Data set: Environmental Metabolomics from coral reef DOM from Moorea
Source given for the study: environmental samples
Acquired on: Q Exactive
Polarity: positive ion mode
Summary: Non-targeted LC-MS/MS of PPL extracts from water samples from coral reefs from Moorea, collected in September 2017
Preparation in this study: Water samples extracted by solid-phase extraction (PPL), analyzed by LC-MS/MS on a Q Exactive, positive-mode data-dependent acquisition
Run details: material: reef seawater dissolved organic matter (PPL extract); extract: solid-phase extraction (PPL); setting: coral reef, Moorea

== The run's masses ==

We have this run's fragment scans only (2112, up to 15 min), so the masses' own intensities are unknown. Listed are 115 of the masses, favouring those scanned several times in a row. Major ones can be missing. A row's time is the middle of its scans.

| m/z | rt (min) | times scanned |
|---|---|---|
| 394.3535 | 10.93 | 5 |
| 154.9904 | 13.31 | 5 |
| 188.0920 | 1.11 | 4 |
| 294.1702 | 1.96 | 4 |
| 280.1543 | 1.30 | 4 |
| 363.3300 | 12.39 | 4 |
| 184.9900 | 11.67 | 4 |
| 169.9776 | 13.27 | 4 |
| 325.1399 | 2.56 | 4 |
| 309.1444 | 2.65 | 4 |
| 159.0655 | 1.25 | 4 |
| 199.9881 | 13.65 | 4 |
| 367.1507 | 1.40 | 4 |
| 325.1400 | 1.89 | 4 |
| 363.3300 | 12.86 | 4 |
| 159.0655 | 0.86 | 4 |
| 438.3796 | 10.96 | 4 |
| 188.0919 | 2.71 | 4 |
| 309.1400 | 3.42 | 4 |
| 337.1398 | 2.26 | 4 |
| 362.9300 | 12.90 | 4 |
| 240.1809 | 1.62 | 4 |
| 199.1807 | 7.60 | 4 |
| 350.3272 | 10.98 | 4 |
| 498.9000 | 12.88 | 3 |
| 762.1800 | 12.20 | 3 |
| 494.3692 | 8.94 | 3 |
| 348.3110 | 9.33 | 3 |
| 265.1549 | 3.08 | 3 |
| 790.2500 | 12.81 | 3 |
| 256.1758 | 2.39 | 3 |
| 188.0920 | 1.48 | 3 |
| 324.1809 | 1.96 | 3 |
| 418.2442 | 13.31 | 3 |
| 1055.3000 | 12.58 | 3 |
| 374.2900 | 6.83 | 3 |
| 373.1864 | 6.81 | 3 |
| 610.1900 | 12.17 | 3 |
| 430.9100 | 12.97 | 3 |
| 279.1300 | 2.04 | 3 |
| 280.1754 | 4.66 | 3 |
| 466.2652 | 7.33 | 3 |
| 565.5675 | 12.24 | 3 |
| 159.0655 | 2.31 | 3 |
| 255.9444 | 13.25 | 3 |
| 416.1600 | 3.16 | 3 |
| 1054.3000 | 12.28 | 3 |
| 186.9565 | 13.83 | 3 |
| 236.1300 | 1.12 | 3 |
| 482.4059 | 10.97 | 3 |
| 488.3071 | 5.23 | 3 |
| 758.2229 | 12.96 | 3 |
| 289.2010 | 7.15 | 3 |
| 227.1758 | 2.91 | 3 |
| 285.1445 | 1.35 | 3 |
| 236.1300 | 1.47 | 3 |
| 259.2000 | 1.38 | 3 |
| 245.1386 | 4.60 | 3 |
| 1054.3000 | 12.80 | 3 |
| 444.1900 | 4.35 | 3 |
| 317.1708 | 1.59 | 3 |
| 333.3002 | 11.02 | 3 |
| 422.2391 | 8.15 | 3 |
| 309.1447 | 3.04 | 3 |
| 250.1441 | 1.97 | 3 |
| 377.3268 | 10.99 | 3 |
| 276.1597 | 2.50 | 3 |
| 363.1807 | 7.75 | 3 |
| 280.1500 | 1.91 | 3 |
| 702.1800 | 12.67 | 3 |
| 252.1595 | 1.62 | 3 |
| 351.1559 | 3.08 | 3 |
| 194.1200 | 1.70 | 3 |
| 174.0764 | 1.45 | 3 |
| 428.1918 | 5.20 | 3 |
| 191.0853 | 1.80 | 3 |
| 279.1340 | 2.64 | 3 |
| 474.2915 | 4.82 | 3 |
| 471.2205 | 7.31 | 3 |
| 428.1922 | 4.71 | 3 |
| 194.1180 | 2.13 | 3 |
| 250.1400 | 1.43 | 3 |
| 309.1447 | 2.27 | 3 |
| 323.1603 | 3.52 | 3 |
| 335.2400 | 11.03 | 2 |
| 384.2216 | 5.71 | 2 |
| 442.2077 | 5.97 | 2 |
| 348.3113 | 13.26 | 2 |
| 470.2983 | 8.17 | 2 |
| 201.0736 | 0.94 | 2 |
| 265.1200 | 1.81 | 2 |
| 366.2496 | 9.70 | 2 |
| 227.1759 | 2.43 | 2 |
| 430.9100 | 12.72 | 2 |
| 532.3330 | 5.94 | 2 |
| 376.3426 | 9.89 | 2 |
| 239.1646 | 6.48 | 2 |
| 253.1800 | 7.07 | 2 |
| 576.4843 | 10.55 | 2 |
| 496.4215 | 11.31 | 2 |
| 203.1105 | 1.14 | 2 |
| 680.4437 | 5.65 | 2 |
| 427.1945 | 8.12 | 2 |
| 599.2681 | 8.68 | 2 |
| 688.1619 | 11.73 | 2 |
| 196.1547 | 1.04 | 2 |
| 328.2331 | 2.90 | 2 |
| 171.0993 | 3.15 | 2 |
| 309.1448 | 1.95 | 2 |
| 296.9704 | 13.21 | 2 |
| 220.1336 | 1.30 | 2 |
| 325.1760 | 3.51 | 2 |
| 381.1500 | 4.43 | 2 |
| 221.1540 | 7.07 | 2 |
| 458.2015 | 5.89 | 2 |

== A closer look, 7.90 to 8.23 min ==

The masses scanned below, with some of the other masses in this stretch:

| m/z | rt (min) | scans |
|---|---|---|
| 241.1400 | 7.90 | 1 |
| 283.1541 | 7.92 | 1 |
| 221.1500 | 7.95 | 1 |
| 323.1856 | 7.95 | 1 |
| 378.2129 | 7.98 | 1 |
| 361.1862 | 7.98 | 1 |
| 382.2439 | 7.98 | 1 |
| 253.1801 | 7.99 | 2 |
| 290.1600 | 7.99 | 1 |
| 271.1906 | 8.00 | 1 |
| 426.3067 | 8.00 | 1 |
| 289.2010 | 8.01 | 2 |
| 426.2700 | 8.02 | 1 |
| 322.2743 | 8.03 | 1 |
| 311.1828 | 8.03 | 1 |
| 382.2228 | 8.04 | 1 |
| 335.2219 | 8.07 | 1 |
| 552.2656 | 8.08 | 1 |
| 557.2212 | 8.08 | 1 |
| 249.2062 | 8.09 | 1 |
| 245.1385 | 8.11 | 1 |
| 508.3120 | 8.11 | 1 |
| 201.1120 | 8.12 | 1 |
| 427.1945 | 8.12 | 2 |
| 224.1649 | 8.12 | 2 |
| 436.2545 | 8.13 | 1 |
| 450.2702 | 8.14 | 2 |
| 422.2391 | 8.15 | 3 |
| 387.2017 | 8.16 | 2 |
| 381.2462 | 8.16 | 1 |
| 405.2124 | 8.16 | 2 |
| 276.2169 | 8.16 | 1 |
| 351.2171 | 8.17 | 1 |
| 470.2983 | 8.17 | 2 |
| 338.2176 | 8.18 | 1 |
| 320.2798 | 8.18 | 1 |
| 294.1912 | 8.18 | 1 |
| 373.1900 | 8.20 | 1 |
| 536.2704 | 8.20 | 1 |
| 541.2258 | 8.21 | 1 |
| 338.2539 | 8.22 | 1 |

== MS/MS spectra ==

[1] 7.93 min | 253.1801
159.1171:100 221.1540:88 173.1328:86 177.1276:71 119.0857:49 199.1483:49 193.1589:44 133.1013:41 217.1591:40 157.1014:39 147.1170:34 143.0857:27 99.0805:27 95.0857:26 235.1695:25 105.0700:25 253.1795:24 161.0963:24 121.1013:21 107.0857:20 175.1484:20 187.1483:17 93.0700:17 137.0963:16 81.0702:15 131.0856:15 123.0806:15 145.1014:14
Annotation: Composition C15H25O3+; not identified further. (p = 1.00).
Assigned peaks: 81.0702 = C6H9+ | 93.0700 = C7H9+ | 95.0857 = C7H11+ | 99.0805 = C6H11O+ | 105.0700 = C8H9+ | 107.0857 = C8H11+ | 119.0857 = C9H11+ | 121.1013 = C9H13+ | 123.0806 = C8H11O+ | 131.0856 = C10H11+ | 133.1013 = C10H13+ | 137.0963 = C9H13O+ | 147.1170 = C11H15+ | 157.1014 = C12H13+ | 159.1171 = C12H15+ | 173.1328 = C13H17+ | 175.1484 = C13H19+ loss of C2H6O3 | 177.1276 = C12H17O+ loss of C3H8O2 | 187.1483 = C14H19+ | 193.1589 = C13H21O+ loss of C2H4O2 | 199.1483 = C15H19+ loss of 3 H2O | 217.1591 = C15H21O+ loss of 2 H2O | 221.1540 = C14H21O2+ loss of CH4O | 235.1695 = C15H23O2+ loss of H2O | 253.1795 = precursor

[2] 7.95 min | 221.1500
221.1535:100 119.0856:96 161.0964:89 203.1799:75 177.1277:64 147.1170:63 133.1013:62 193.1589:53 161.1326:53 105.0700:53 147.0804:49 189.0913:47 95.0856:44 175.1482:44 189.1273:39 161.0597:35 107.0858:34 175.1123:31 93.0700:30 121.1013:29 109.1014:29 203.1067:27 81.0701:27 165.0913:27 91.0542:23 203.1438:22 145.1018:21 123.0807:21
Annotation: Low-mass fragments fit 109.1014 C8H13+, 95.0856 C7H11+, 81.0701 C6H9+. Formula: undetermined. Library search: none.

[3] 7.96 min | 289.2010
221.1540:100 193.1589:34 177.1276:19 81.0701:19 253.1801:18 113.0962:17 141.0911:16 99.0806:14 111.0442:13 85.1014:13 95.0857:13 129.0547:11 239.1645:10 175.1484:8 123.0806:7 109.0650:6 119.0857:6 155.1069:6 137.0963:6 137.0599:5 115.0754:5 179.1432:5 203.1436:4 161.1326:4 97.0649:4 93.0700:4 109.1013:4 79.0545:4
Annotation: Ion C15H29O5+, likely [M+H]+ of C15H28O5; structure open. (p = 1.00).
Assigned peaks: 79.0545 = C6H7+ | 81.0701 = C6H9+ | 85.1014 = C6H13+ | 93.0700 = C7H9+ | 95.0857 = C7H11+ | 97.0649 = C6H9O+ | 99.0806 = C6H11O+ | 109.0650 = C7H9O+ | 109.1013 = C8H13+ | 111.0442 = C6H7O2+ | 113.0962 = C7H13O+ | 115.0754 = C6H11O2+ | 119.0857 = C9H11+ | 123.0806 = C8H11O+ | 129.0547 = C6H9O3+ | 137.0599 = C8H9O2+ | 137.0963 = C9H13O+ | 141.0911 = C8H13O2+ | 155.1069 = C9H15O2+ | 161.1326 = C12H17+ | 175.1484 = C13H19+ | 177.1276 = C12H17O+ | 179.1432 = C12H19O+ | 193.1589 = C13H21O+ | 203.1436 = C14H19O+ | 221.1540 = C14H21O2+ | 239.1645 = C14H23O3+ | 253.1801 = C15H25O3+ loss of 2 H2O

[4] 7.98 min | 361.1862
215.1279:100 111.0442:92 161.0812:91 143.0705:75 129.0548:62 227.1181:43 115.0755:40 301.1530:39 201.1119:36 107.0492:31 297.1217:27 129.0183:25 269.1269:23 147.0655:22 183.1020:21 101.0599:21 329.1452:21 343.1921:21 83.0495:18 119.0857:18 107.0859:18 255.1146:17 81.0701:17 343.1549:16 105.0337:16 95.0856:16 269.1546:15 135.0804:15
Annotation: Ion C17H29O8+, likely [M+H]+ of C17H28O8; structure open. (p = 0.89).
Assigned peaks: 81.0701 = C6H9+ | 83.0495 = C5H7O+ | 95.0856 = C7H11+ | 101.0599 = C5H9O2+ | 105.0337 = C7H5O+ | 107.0492 = C7H7O+ | 107.0859 = C8H11+ | 111.0442 = C6H7O2+ | 115.0755 = C6H11O2+ | 119.0857 = C9H11+ | 129.0183 = C5H5O4+ | 129.0548 = C6H9O3+ | 135.0804 = C9H11O+ | 143.0705 = C7H11O3+ | 147.0655 = C6H11O4+ | 161.0812 = C7H13O4+ | 183.1020 = C10H15O3+ | 201.1119 = C10H17O4+ | 215.1279 = C11H19O4+

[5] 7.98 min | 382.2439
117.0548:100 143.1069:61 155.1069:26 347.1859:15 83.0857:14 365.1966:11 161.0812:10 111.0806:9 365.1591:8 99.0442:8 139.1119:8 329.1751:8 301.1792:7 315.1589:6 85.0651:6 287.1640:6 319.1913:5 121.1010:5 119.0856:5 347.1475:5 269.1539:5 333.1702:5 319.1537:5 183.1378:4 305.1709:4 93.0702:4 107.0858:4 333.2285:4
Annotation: Ion C17H36NO8+, likely [M+NH4]+ of C17H32O8; structure open. (p = 0.88).
Assigned peaks: 83.0857 = C6H11+ | 85.0651 = C5H9O+ | 93.0702 = C7H9+ | 99.0442 = C5H7O2+ | 107.0858 = C8H11+ | 111.0806 = C7H11O+ | 117.0548 = C5H9O3+ | 119.0856 = C9H11+ | 121.1010 = C9H13+ | 139.1119 = C9H15O+ | 143.1069 = C8H15O2+ | 155.1069 = C9H15O2+ | 161.0812 = C7H13O4+ | 183.1378 = C11H19O2+

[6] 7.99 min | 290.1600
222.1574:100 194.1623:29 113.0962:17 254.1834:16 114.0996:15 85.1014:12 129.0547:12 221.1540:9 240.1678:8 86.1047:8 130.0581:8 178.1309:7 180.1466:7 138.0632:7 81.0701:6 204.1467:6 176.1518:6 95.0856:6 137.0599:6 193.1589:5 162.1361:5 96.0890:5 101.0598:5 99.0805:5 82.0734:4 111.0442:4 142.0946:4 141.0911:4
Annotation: Best ion formula, uncertain: C13H24NO6+. A better scan would help confirm this. Some main peaks are unassigned, so the spectrum may be mixed.

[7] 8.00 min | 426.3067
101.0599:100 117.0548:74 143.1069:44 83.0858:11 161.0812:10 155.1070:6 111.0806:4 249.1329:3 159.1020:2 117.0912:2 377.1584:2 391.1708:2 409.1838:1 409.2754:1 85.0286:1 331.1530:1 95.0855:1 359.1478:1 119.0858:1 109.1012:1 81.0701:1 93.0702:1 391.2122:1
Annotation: Ranked ion formulas (unconfirmed): C20H44NO8+, score 0.74. If right, neutral C20H40O8, [M+NH4]+. If C20H44NO8+: assigned product ions: 161.0812 C7H13O4+, 155.1070 C9H15O2+, 143.1069 C8H15O2+, 117.0548 C5H9O3+, 111.0806 C7H11O+, 101.0599 C5H9O2+, 83.0858 C6H11+. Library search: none.

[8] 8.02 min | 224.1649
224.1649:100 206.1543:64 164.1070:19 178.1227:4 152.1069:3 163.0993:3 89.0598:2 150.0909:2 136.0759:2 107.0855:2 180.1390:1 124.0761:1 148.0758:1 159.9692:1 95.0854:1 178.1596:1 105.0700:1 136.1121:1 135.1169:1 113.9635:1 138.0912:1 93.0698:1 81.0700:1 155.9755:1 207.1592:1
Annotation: Ion C13H22NO2+, likely [M+H]+ of C13H21NO2; structure open. (p = 0.86).
Assigned peaks: 152.1069 = C9H14NO+ loss of C4H8O | 164.1070 = C10H14NO+ loss of C3H8O | 178.1227 = C11H16NO+ loss of C2H6O | 206.1543 = C13H20NO+ loss of H2O | 224.1649 = precursor

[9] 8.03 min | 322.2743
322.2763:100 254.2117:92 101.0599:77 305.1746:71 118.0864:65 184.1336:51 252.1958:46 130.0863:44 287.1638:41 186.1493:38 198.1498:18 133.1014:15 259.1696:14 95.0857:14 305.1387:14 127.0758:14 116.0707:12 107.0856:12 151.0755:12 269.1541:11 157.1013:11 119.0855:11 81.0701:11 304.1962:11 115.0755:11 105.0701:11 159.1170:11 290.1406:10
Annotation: Ion C20H36NO2+, likely [M+H]+ of C20H35NO2; structure open. (p = 0.79).
Assigned peaks: 81.0701 = C6H9+ | 95.0857 = C7H11+ | 101.0599 = C5H9O2+ | 105.0701 = C8H9+ | 107.0856 = C8H11+ | 115.0755 = C6H11O2+ | 116.0707 = C5H10NO2+ | 118.0864 = C5H12NO2+ | 119.0855 = C9H11+ | 127.0758 = C7H11O2+ | 130.0863 = C6H12NO2+ | 133.1014 = C10H13+ | 151.0755 = C9H11O2+ | 157.1013 = C12H13+ | 159.1170 = C12H15+ | 184.1336 = C10H18NO2+ | 186.1493 = C10H20NO2+ | 198.1498 = C11H20NO2+ | 252.1958 = C15H26NO2+ loss of C5H10 | 254.2117 = C15H28NO2+ loss of C5H8 | 322.2763 = precursor

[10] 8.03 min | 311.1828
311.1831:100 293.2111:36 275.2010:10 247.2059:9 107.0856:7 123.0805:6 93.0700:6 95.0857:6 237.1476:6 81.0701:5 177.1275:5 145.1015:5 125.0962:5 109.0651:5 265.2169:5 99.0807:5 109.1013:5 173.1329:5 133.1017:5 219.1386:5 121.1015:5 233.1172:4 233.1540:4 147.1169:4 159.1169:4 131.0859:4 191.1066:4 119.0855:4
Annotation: Elutes with scan 3, and together they fit one molecule, C15H28O5, as [M+H]+ there and [M+Na]+ here. The ion is then C15H28NaO5+.
Assigned peaks: 81.0701 = C6H9+ | 93.0700 = C7H9+ | 95.0857 = C7H11+ | 99.0807 = C6H11O+ | 107.0856 = C8H11+ | 109.0651 = C7H9O+ | 109.1013 = C8H13+ | 119.0855 = C9H11+ | 121.1015 = C9H13+ | 123.0805 = C8H11O+ | 125.0962 = C8H13O+ | 131.0859 = C10H11+ | 133.1017 = C10H13+ | 145.1015 = C11H13+ | 147.1169 = C11H15+ | 159.1169 = C12H15+ | 173.1329 = C13H17+ | 177.1275 = C12H17O+ | 191.1066 = C12H15O2+ | 219.1386 = C14H19O2+ | 233.1540 = C15H21O2+ | 311.1831 = precursor

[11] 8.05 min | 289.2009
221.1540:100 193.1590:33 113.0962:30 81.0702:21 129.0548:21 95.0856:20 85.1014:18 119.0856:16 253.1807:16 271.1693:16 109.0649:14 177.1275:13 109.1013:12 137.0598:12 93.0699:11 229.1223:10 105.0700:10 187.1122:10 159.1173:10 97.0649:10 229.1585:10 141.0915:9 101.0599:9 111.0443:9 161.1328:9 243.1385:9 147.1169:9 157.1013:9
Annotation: Ion C15H29O5+, likely [M+H]+ of C15H28O5; structure open. (p = 0.97).
Assigned peaks: 81.0702 = C6H9+ | 85.1014 = C6H13+ | 93.0699 = C7H9+ | 95.0856 = C7H11+ | 97.0649 = C6H9O+ | 101.0599 = C5H9O2+ | 105.0700 = C8H9+ | 109.0649 = C7H9O+ | 109.1013 = C8H13+ | 111.0443 = C6H7O2+ | 113.0962 = C7H13O+ | 119.0856 = C9H11+ | 129.0548 = C6H9O3+ | 137.0598 = C8H9O2+ | 141.0915 = C8H13O2+ | 147.1169 = C11H15+ | 157.1013 = C12H13+ | 159.1173 = C12H15+ | 161.1328 = C12H17+ | 177.1275 = C12H17O+ | 187.1122 = C13H15O+ | 193.1590 = C13H21O+ | 221.1540 = C14H21O2+ | 253.1807 = C15H25O3+ loss of 2 H2O

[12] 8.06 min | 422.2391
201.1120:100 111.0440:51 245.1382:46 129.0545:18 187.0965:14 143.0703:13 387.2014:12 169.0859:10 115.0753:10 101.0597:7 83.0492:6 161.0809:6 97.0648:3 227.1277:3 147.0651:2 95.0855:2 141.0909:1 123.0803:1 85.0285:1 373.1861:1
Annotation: Ion C19H36NO9+, likely [M+NH4]+ of C19H32O9; structure open. (p = 0.98).
Assigned peaks: 83.0492 = C5H7O+ | 101.0597 = C5H9O2+ | 111.0440 = C6H7O2+ | 115.0753 = C6H11O2+ | 129.0545 = C6H9O3+ | 143.0703 = C7H11O3+ | 161.0809 = C7H13O4+ | 169.0859 = C9H13O3+ | 187.0965 = C9H15O4+ | 201.1120 = C10H17O4+ | 245.1382 = C12H21O5+ | 387.2014 = C19H31O8+ loss of H2O + NH3

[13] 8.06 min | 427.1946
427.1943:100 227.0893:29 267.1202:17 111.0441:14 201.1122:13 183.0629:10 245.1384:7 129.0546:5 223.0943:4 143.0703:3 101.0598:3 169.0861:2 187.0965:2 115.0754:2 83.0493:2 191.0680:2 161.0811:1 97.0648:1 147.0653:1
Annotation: Elutes with scan 12, and the two masses fit one molecule, C19H32O9, as [M+NH4]+ there and [M+Na]+ here. The ion is then C19H32NaO9+.
Assigned peaks: 83.0493 = C5H7O+ | 101.0598 = C5H9O2+ | 111.0441 = C6H7O2+ | 115.0754 = C6H11O2+ | 129.0546 = C6H9O3+ | 143.0703 = C7H11O3+ | 161.0811 = C7H13O4+ | 169.0861 = C9H13O3+ | 183.0629 = C7H12NaO4+ | 187.0965 = C9H15O4+ | 191.0680 = C9H12NaO3+ | 201.1122 = C10H17O4+ | 223.0943 = C10H16NaO4+ | 227.0893 = C9H16NaO5+ | 245.1384 = C12H21O5+ | 267.1202 = C12H20NaO5+ | 427.1943 = precursor

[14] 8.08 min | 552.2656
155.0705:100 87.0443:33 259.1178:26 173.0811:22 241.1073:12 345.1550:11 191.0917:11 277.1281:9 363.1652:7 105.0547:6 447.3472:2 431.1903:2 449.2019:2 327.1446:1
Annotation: Likely CC(O)CC(=O)OC(C)CC(=O)OC(C)CC(=O)OC(C)CC(=O)OC(C)CC(=O)OC(C)CC(=O)O (C24H38O13, [M+NH4]+). (p = 0.76).
Chance of each structure for C24H38O13 [M+NH4]+: CC(O)CC(=O)OC(C)CC(=O)OC(C)CC(=O)OC(C)CC(=O)OC(C)CC(=O)OC(C)CC(=O)O 0.76 | not listed 0.24
Assigned peaks: 87.0443 = C4H7O2+ | 105.0547 = C4H9O3+ | 155.0705 = C8H11O3+ | 173.0811 = C8H13O4+ | 191.0917 = C8H15O5+ | 241.1073 = C12H17O5+ | 259.1178 = C12H19O6+ | 277.1281 = C12H21O7+ | 345.1550 = C16H25O8+ | 363.1652 = C16H27O9+

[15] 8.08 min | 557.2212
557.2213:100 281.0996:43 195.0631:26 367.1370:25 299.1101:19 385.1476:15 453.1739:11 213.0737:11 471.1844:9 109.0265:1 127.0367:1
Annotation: Elutes with scan 14, and the two masses fit one molecule, C24H38O13, as [M+NH4]+ there and [M+Na]+ here. Likely CC(O)CC(=O)OC(C)CC(=O)OC(C)CC(=O)OC(C)CC(=O)OC(C)CC(=O)OC(C)CC(=O)O (C24H38O13, [M+Na]+). (p = 0.79). Class: Carboxylic acids and derivatives.
Chance of each structure for C24H38O13 [M+Na]+: CC(O)CC(=O)OC(C)CC(=O)OC(C)CC(=O)OC(C)CC(=O)OC(C)CC(=O)OC(C)CC(=O)O 0.79 | not listed 0.21
Assigned peaks: 195.0631 = C8H12NaO4+ | 213.0737 = C8H14NaO5+ | 281.0996 = C12H18NaO6+ | 299.1101 = C12H20NaO7+ | 367.1370 = C16H24NaO8+ | 385.1476 = C16H26NaO9+ | 453.1739 = C20H30NaO10+ | 471.1844 = C20H32NaO11+ loss of C4H6O2 | 557.2213 = precursor

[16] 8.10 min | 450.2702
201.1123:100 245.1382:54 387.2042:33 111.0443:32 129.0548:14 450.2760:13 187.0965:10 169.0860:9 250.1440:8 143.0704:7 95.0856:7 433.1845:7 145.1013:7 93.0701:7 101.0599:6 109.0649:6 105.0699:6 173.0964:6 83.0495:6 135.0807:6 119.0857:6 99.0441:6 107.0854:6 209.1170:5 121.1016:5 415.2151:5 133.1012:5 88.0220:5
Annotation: Best ion formula, uncertain: C21H40NO9+. (p = 0.68).
Assigned peaks: 83.0495 = C5H7O+ | 93.0701 = C7H9+ | 95.0856 = C7H11+ | 99.0441 = C5H7O2+ | 101.0599 = C5H9O2+ | 105.0699 = C8H9+ | 107.0854 = C8H11+ | 109.0649 = C7H9O+ | 111.0443 = C6H7O2+ | 119.0857 = C9H11+ | 121.1016 = C9H13+ | 129.0548 = C6H9O3+ | 133.1012 = C10H13+ | 135.0807 = C9H11O+ | 143.0704 = C7H11O3+ | 145.1013 = C11H13+ | 169.0860 = C9H13O3+ | 173.0964 = C12H13O+ | 187.0965 = C9H15O4+ | 201.1123 = C10H17O4+ | 209.1170 = C12H17O3+ | 245.1382 = C12H21O5+

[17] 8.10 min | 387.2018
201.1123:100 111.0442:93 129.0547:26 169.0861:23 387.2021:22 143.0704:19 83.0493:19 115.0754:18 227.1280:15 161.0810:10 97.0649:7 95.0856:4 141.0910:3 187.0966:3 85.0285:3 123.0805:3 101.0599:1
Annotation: Appears at about the same time as scan 12, and the two masses fit one molecule, C19H32O9, as [M+NH4]+ there and [M+H-H2O]+ here. The ion is then C19H31O8+.
Assigned peaks: 83.0493 = C5H7O+ | 97.0649 = C6H9O+ | 111.0442 = C6H7O2+ | 115.0754 = C6H11O2+ | 129.0547 = C6H9O3+ | 143.0704 = C7H11O3+ | 161.0810 = C7H13O4+ | 169.0861 = C9H13O3+ | 201.1123 = C10H17O4+ | 227.1280 = C12H19O4+ | 387.2021 = precursor

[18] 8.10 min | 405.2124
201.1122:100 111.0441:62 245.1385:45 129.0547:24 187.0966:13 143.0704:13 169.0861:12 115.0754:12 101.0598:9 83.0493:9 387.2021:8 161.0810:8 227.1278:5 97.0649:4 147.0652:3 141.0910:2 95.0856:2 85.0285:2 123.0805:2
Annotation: Elutes with scan 12, and the two masses fit one molecule, C19H32O9, as [M+NH4]+ there and [M+H]+ here. That would make the ion C19H33O9+.
Assigned peaks: 83.0493 = C5H7O+ | 101.0598 = C5H9O2+ | 111.0441 = C6H7O2+ | 115.0754 = C6H11O2+ | 129.0547 = C6H9O3+ | 143.0704 = C7H11O3+ | 161.0810 = C7H13O4+ | 169.0861 = C9H13O3+ | 187.0966 = C9H15O4+ | 201.1122 = C10H17O4+ | 227.1278 = C12H19O4+ | 245.1385 = C12H21O5+ | 387.2021 = C19H31O8+ loss of H2O

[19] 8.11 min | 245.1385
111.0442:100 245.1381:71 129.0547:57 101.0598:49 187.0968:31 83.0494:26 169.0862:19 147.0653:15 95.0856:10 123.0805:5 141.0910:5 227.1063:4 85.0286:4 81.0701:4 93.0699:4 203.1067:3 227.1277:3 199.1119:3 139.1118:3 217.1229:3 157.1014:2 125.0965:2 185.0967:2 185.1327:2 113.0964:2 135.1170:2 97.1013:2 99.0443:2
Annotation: Composition C12H21O5+; not identified further. (p = 0.99).
Assigned peaks: 83.0494 = C5H7O+ | 85.0286 = C4H5O2+ | 95.0856 = C7H11+ | 101.0598 = C5H9O2+ | 111.0442 = C6H7O2+ | 123.0805 = C8H11O+ | 129.0547 = C6H9O3+ | 141.0910 = C8H13O2+ | 147.0653 = C6H11O4+ loss of C6H10O | 169.0862 = C9H13O3+ loss of C3H8O2 | 187.0968 = C9H15O4+ loss of C3H6O | 245.1381 = precursor

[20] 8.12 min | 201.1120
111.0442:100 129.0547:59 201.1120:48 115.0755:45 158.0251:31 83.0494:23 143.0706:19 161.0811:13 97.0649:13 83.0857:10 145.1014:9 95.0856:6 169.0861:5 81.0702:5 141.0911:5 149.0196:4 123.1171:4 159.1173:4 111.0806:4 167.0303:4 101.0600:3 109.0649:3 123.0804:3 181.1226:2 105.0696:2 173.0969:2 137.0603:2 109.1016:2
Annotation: Composition C10H17O4+; not identified further. (p = 0.96).
Assigned peaks: 81.0702 = C6H9+ | 83.0494 = C5H7O+ | 83.0857 = C6H11+ | 95.0856 = C7H11+ | 97.0649 = C6H9O+ | 111.0442 = C6H7O2+ loss of C4H10O2 | 111.0806 = C7H11O+ loss of C3H6O3 | 115.0755 = C6H11O2+ loss of C4H6O2 | 123.1171 = C9H15+ loss of CH2O4 | 129.0547 = C6H9O3+ loss of C4H8O | 141.0911 = C8H13O2+ loss of C2H4O2 | 143.0706 = C7H11O3+ loss of C3H6O | 161.0811 = C7H13O4+ loss of C3H4 | 169.0861 = C9H13O3+ loss of CH4O | 201.1120 = precursor

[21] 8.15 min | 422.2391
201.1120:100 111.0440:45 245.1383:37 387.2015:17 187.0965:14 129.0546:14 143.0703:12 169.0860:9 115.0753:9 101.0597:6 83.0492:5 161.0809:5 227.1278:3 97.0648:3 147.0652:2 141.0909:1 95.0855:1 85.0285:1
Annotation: Ion C19H36NO9+, likely [M+NH4]+ of C19H32O9; structure open. (p = 0.98).
Assigned peaks: 83.0492 = C5H7O+ | 101.0597 = C5H9O2+ | 111.0440 = C6H7O2+ | 115.0753 = C6H11O2+ | 129.0546 = C6H9O3+ | 143.0703 = C7H11O3+ | 161.0809 = C7H13O4+ | 169.0860 = C9H13O3+ | 187.0965 = C9H15O4+ | 201.1120 = C10H17O4+ | 245.1383 = C12H21O5+ | 387.2015 = C19H31O8+ loss of H2O + NH3

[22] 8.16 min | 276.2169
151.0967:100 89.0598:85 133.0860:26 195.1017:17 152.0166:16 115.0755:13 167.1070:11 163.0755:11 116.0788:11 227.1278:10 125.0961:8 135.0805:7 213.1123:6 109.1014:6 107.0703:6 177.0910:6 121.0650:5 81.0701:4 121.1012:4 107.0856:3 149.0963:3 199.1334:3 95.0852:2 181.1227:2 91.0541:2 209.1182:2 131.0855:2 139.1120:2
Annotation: Best ion formula, uncertain: C14H30NO4+. (p = 0.83).
Chance of each structure for C14H26O4 [M+NH4]+: 2-[2-(2-octa-2,7-dienoxyethoxy)ethoxy]ethanol, C=CCCCC=CCOCCOCCOCCO 0.16 | not listed 0.84
Assigned peaks: 81.0701 = C6H9+ | 107.0703 = C4H11O3+ | 109.1014 = C8H13+ | 115.0755 = C6H11O2+ | 121.0650 = C8H9O+ | 125.0961 = C8H13O+ | 135.0805 = C9H11O+ | 151.0967 = C6H15O4+

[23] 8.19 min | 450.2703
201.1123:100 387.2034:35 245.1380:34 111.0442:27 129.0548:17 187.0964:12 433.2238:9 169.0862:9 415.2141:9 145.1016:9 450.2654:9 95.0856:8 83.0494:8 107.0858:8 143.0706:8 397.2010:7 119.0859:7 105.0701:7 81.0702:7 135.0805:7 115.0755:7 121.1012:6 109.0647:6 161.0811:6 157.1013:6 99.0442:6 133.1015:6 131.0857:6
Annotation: Best ion formula, uncertain: C21H40NO9+. (p = 0.68).
Assigned peaks: 81.0702 = C6H9+ | 83.0494 = C5H7O+ | 95.0856 = C7H11+ | 99.0442 = C5H7O2+ | 105.0701 = C8H9+ | 107.0858 = C8H11+ | 109.0647 = C7H9O+ | 111.0442 = C6H7O2+ | 115.0755 = C6H11O2+ | 119.0859 = C9H11+ | 121.1012 = C9H13+ | 129.0548 = C6H9O3+ | 131.0857 = C10H11+ | 133.1015 = C10H13+ | 135.0805 = C9H11O+ | 143.0706 = C7H11O3+ | 145.1016 = C11H13+ | 157.1013 = C12H13+ | 161.0811 = C7H13O4+ | 169.0862 = C9H13O3+ | 187.0964 = C9H15O4+ | 201.1123 = C10H17O4+ | 245.1380 = C12H21O5+ | 450.2654 = precursor

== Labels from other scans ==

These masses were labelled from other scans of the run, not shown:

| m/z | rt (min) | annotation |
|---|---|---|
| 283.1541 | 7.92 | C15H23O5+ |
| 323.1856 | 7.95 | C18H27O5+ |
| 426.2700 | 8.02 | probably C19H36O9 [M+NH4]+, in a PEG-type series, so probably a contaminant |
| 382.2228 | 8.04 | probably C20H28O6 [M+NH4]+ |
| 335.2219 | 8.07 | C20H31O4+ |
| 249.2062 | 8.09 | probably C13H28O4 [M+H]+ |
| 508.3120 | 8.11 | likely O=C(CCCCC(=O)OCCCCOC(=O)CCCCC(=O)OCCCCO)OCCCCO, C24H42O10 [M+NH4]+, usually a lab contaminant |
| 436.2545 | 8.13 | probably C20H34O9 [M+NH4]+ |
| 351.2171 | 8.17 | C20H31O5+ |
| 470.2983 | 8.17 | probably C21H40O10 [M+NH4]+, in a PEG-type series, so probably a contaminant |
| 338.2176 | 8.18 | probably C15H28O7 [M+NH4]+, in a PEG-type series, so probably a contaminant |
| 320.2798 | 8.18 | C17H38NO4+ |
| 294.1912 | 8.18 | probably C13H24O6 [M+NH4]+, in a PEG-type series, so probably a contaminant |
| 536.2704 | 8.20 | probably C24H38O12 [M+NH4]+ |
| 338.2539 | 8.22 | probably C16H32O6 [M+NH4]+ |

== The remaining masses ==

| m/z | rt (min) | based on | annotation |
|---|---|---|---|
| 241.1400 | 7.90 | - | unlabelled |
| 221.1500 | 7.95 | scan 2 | unlabelled |
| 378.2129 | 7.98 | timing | probably [M+NH4]+ of the molecule that gives 361.1862 (C17H28O8) |
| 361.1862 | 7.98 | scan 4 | probably C17H28O8 [M+H]+ |
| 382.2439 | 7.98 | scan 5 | probably C17H32O8 [M+NH4]+, in a PEG-type series, so probably a contaminant |
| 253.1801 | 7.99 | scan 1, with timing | probably [M+H-2H2O]+ of the molecule that gives 289.2010 (C15H28O5) |
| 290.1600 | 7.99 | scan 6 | tentatively C13H24NO6+ (the spectrum may be mixed) |
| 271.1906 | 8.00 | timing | probably [M+H-H2O]+ of the molecule that gives 289.2010 (C15H28O5) |
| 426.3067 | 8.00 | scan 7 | unlabelled |
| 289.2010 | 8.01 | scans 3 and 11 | probably C15H28O5 [M+H]+ |
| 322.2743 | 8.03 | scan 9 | probably C20H35NO2 [M+H]+ |
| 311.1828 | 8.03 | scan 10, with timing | probably [M+Na]+ of the molecule that gives 289.2010 (C15H28O5) |
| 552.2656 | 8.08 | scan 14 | likely CC(O)CC(=O)OC(C)CC(=O)OC(C)CC(=O)OC(C)CC(=O)OC(C)CC(=O)OC(C)CC(=O)O, C24H38O13 [M+NH4]+, usually a lab contaminant |
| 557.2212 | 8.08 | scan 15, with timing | probably [M+Na]+ of the molecule that gives 552.2656 (C24H38O13), usually a lab contaminant |
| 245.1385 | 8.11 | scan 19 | C12H21O5+ |
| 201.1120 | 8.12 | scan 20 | C10H17O4+ |
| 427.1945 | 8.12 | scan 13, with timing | probably [M+Na]+ of the molecule that gives 405.2124 (C19H32O9) |
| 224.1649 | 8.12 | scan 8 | probably C13H21NO2 [M+H]+ |
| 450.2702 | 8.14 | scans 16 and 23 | tentatively C21H40NO9+ |
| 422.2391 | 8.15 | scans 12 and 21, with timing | probably [M+NH4]+ of the molecule that gives 405.2124 (C19H32O9) |
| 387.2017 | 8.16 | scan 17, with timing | probably [M+H-H2O]+ of the molecule that gives 405.2124 (C19H32O9) |
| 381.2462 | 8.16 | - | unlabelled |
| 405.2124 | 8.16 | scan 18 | probably C19H32O9 [M+H]+ |
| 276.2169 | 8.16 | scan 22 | tentatively C14H30NO4+ |
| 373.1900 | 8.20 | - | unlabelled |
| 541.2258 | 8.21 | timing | probably [M+Na]+ of the molecule that gives 536.2704 (C24H38O12) |

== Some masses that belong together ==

- At 7.98 min, 2 masses probably come from one molecule, C17H28O8: 361.1862 [M+H]+ and 378.2129 [M+NH4]+.
- At 8.01 min, 4 masses probably come from one molecule, C15H28O5: 289.2010 [M+H]+, 311.1828 [M+Na]+, 271.1906 [M+H-H2O]+ and 253.1801 [M+H-2H2O]+.
- At 8.08 min, 2 masses probably come from one molecule, likely CC(O)CC(=O)OC(C)CC(=O)OC(C)CC(=O)OC(C)CC(=O)OC(C)CC(=O)OC(C)CC(=O)O (C24H38O13), usually a lab contaminant: 552.2656 [M+NH4]+ and 557.2212 [M+Na]+.
- At 8.16 min, 4 masses probably come from one molecule, C19H32O9: 405.2124 [M+H]+, 427.1945 [M+Na]+, 422.2391 [M+NH4]+ and 387.2017 [M+H-H2O]+.
- At 8.20 min, 2 masses probably come from one molecule, C24H38O12: 536.2704 [M+NH4]+ and 541.2258 [M+Na]+.